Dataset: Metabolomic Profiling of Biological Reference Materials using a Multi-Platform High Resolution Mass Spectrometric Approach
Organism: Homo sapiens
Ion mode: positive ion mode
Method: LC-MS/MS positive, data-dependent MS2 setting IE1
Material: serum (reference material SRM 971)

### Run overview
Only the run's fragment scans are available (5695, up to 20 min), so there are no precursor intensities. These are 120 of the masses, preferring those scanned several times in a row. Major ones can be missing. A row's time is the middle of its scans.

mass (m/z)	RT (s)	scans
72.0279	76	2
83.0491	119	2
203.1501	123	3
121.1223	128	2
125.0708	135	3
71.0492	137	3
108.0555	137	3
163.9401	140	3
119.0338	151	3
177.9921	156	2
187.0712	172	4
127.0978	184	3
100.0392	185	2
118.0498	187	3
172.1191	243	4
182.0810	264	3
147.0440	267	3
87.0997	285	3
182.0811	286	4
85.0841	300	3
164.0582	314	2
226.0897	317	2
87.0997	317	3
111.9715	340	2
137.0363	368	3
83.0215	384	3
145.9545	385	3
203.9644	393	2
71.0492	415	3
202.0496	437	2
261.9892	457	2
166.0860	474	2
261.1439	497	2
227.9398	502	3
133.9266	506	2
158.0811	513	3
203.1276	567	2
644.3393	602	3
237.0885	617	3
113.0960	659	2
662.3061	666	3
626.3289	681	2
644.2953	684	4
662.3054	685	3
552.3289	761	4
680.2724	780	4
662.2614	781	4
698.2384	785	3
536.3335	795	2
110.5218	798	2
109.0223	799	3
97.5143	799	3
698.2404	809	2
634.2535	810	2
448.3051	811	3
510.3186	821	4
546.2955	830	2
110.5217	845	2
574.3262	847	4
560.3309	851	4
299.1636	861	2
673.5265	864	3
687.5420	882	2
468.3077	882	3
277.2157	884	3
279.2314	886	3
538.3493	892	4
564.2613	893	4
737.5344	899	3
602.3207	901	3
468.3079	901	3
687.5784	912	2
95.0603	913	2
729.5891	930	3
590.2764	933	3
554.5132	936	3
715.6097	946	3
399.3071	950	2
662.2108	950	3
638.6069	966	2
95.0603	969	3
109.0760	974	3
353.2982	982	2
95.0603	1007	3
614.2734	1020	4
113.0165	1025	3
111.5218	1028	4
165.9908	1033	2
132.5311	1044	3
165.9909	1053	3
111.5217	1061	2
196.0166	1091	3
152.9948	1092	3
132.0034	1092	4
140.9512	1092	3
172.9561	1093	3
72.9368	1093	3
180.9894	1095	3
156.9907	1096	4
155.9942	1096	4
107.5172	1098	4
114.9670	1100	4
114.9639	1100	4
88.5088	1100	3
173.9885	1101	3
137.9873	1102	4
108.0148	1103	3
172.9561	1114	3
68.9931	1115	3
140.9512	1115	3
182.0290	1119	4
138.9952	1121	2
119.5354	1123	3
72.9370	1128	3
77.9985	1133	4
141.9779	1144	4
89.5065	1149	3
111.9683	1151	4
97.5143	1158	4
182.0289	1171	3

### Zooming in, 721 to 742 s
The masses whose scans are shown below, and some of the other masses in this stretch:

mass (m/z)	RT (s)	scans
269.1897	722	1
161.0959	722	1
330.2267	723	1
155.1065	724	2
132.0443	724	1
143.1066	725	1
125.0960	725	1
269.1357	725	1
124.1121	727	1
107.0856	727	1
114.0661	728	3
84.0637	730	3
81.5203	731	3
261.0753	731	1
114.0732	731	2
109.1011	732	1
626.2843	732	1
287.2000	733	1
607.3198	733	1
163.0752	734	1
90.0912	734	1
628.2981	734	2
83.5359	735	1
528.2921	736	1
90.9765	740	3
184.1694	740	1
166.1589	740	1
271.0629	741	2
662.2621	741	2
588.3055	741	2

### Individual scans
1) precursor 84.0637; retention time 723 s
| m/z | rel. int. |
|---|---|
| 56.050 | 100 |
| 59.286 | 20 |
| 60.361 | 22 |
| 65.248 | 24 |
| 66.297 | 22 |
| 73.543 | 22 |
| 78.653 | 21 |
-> Tentative composition C4H7N2+. The selected precursor is its M+1 isotope peak.

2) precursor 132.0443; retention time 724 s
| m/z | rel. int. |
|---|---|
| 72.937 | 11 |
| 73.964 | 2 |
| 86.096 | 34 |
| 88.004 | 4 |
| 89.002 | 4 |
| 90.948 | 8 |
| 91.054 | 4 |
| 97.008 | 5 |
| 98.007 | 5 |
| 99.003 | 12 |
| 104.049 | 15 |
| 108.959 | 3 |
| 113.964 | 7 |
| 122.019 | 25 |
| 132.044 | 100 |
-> Tentative composition C8H6NO+. Possibly formed in the source.

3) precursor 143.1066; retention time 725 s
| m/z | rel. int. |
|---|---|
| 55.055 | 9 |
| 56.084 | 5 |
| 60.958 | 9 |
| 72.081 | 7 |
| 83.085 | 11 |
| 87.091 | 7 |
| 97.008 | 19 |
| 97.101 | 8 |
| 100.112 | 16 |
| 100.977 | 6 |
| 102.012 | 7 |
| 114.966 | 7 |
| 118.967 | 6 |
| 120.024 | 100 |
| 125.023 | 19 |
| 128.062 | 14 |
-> Likely formula C8H14O2 ([M+H]+, ion C8H15O2+).

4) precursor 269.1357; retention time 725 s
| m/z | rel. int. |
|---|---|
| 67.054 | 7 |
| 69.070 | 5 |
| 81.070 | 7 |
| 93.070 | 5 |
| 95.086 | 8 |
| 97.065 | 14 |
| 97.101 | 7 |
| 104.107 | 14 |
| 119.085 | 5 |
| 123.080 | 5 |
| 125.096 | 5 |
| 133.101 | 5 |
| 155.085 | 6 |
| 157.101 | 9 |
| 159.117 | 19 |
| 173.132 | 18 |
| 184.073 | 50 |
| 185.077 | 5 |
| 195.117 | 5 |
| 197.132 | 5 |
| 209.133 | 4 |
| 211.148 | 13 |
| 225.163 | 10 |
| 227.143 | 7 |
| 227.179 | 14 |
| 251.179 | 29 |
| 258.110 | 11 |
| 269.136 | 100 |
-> Small ions: 159.117 C12H15+, 157.101 C12H13+, 155.085 C12H11+, 133.101 C10H13+, 125.096 C8H13O+, 119.085 C9H11+, 104.107 C5H14NO+, 97.101 C7H13+, 97.065 C6H9O+, 95.086 C7H11+, 93.070 C7H9+, 81.070 C6H9+, 69.070 C5H9+, 67.054 C5H7+.

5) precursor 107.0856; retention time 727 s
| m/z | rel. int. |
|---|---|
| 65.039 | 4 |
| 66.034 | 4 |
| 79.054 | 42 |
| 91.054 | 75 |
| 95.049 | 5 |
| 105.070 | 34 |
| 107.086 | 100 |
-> Composition C8H11+; not identified further. Confidence 1.00.
Assigned peaks:
m/z 65.039 C5H5+
m/z 79.054 C6H7+
m/z 91.054 C7H7+
m/z 107.086 C8H11+ (precursor)
Candidates for C8H12O [M+H-H2O]+, with the chance of each:
2,5-dimethylcyclohexa-2,4-dien-1-ol, CC1=CC=C(C)C(O)C1 0.07
1,5-dimethylcyclohexa-2,4-dien-1-ol, CC1=CC=CC(C)(O)C1 0.06
1,4-dimethylcyclohexa-2,4-dien-1-ol, CC1=CCC(C)(O)C=C1 0.05
none of these 0.82

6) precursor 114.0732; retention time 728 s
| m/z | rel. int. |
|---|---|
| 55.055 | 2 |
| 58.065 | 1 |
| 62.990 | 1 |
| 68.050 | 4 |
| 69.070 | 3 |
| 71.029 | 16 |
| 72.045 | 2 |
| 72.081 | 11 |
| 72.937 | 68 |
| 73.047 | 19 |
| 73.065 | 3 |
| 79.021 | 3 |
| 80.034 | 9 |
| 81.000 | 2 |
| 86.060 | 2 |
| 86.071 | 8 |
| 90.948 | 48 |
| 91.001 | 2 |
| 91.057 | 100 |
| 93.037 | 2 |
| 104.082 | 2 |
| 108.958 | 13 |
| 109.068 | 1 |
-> No confident match or formula.

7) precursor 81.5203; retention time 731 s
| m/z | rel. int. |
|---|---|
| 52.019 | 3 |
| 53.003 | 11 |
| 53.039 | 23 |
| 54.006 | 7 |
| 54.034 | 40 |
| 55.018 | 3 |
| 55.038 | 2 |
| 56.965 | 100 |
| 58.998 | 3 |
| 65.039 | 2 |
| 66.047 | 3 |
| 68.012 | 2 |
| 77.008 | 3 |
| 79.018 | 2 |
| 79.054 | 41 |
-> Not annotated.

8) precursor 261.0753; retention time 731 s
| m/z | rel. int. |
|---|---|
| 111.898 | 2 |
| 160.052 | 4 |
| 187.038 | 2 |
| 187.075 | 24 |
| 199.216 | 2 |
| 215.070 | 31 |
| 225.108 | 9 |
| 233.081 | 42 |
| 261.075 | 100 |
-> Composition C14H13O5+; not identified further. Confidence 0.99.
Assigned peaks:
m/z 187.038 C11H7O3+
m/z 187.075 C12H11O2+
m/z 215.070 C13H11O3+
m/z 233.081 C13H13O4+
m/z 261.075 C14H13O5+ (precursor)

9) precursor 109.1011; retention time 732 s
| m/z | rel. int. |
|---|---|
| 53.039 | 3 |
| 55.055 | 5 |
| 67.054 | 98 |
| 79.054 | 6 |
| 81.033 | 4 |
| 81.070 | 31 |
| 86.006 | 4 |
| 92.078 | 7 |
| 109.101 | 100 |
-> Composition C8H13+; not identified further. Confidence 1.00.
Assigned peaks:
m/z 55.055 C4H7+
m/z 67.054 C5H7+
m/z 79.054 C6H7+
m/z 81.070 C6H9+
m/z 109.101 C8H13+ (precursor)

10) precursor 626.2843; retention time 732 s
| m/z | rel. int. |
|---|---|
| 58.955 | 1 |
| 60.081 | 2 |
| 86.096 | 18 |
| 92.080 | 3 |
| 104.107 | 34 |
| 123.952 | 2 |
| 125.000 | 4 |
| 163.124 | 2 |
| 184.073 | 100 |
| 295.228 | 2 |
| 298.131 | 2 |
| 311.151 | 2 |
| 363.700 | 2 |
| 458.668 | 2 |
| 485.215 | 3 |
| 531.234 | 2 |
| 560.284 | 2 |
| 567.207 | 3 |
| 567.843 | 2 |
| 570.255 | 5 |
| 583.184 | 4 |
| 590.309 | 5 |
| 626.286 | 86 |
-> Small ions: 104.107 C5H14NO+, 86.096 C5H12N+.

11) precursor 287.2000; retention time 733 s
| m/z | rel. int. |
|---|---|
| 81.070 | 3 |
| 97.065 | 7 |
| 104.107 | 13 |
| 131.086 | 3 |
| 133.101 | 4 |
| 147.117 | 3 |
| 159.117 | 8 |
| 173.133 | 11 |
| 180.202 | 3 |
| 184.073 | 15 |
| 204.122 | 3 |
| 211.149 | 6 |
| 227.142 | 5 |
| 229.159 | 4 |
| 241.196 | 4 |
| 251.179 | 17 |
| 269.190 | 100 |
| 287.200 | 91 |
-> Likely formula C19H26O2 ([M+H]+, ion C19H27O2+). Confidence 0.85. Likely class: Steroids and steroid derivatives.
Assigned peaks:
m/z 97.065 C6H9O+
m/z 159.117 C12H15+
m/z 173.133 C13H17+
m/z 211.149 C16H19+
m/z 229.159 C16H21O+
m/z 241.196 C18H25+
m/z 251.179 C19H23+
m/z 269.190 C19H25O+
m/z 287.200 C19H27O2+ (precursor)
Candidates for C19H26O2 [M+H]+, with the chance of each:
CC12CCC3C(CC=C4CC(O)CCC43C)C1=CCC2=O 0.15
CC12CCC3C(C=CC4=CCC(O)CC43C)C1CCC2=O 0.05
CC12CCC3C(CC=C4CCCC(=O)C43C)C1CCC2=O 0.05
none of these 0.75

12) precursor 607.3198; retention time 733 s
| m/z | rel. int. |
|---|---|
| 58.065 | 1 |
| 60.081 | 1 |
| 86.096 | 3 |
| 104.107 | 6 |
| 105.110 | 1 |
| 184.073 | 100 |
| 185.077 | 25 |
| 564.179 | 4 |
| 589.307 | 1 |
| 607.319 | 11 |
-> Candidate ion formulas, none certain: C31H47N2O10+, score 0.09. Small ions: 104.107 C5H14NO+.

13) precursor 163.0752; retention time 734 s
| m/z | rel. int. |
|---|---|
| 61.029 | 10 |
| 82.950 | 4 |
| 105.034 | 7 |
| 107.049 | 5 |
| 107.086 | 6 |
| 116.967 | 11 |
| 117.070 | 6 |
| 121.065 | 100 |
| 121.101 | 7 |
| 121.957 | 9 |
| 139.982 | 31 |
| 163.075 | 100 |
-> Composition C10H11O2+; not identified further. Confidence 1.00.
Assigned peaks:
m/z 61.029 C2H5O2+
m/z 105.034 C7H5O+
m/z 107.049 C7H7O+
m/z 107.086 C8H11+
m/z 117.070 C9H9+
m/z 121.065 C8H9O+
m/z 163.075 C10H11O2+ (precursor)

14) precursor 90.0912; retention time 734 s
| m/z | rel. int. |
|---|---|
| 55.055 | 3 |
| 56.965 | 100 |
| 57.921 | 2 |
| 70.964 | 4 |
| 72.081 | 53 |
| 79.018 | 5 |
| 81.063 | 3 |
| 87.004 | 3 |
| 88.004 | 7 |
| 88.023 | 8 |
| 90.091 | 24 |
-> Composition C4H12NO+; not identified further. Some main peaks are unassigned, so the spectrum may be mixed.

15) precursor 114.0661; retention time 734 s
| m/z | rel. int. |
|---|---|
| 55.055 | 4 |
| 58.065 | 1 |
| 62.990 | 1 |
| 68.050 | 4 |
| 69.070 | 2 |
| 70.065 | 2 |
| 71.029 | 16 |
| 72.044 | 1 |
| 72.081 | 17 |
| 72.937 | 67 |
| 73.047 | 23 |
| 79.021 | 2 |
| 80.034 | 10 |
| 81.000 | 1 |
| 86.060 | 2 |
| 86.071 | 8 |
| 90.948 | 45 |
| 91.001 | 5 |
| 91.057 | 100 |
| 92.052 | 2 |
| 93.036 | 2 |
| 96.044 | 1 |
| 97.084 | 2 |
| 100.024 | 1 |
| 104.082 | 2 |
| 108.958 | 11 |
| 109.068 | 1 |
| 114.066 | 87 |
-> Tentative composition C4H8N3O+. The call may need more than this one scan. Some main peaks are unassigned, so the spectrum may be mixed.

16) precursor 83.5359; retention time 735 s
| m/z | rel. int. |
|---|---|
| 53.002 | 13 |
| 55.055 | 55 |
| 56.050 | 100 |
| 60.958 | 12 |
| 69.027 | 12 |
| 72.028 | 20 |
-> No annotation.

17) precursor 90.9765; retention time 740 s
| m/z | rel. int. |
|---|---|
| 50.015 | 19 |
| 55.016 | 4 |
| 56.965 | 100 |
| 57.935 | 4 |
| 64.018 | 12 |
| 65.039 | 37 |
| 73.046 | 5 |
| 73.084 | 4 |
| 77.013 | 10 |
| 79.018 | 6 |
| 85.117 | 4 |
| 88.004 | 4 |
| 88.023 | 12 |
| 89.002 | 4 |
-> No annotation.

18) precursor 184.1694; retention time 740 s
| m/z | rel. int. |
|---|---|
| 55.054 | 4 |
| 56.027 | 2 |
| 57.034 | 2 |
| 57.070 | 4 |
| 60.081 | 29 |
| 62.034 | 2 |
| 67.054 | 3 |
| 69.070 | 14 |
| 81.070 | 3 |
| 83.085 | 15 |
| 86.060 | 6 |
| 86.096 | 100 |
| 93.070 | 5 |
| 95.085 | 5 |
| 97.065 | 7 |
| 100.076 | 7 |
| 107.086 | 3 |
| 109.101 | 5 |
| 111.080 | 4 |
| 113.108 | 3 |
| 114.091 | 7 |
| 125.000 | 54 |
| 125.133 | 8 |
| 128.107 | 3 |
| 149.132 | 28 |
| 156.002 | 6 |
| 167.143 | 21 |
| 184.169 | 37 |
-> Tentative composition C11H22NO+. Confidence 0.89.
Assigned peaks:
m/z 57.070 C4H9+
m/z 60.081 C3H10N+
m/z 69.070 C5H9+
m/z 83.085 C6H11+
m/z 86.060 C4H8NO+
m/z 86.096 C5H12N+
m/z 93.070 C7H9+
m/z 95.085 C7H11+
m/z 97.065 C6H9O+
m/z 100.076 C5H10NO+
m/z 109.101 C8H13+
m/z 114.091 C6H12NO+
m/z 125.133 C9H17+
m/z 149.132 C11H17+
m/z 167.143 C11H19O+
m/z 184.169 C11H22NO+ (precursor)

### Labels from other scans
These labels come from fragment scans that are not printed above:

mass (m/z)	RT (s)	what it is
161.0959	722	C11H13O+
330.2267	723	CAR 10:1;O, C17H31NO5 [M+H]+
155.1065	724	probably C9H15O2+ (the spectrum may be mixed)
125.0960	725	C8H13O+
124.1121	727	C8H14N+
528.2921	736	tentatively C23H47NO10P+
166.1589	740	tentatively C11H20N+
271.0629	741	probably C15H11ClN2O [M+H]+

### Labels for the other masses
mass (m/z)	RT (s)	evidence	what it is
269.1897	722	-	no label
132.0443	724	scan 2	tentatively C8H6NO+
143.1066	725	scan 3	probably C8H14O2 [M+H]+
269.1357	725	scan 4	no label
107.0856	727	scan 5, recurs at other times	C8H11+ (perhaps background, or a peak's tail)
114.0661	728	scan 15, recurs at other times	tentatively C4H8N3O+ (the spectrum may be mixed) (perhaps background, or a peak's tail)
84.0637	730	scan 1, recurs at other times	perhaps an isotope peak of C4H7N2+ (perhaps background, or a peak's tail)
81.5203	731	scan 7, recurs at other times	no label (perhaps background, or a peak's tail)
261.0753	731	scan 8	C14H13O5+
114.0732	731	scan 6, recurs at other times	no label (perhaps background, or a peak's tail)
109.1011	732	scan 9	C8H13+
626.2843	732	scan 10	no label
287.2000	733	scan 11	probably C19H26O2 [M+H]+
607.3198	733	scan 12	no label
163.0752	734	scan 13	C10H11O2+
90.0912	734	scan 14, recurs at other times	probably C4H12NO+ (the spectrum may be mixed) (perhaps background, or a peak's tail)
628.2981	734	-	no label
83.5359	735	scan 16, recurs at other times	no label (perhaps background, or a peak's tail)
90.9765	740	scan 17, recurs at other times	no label (perhaps background, or a peak's tail)
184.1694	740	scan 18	tentatively C11H22NO+
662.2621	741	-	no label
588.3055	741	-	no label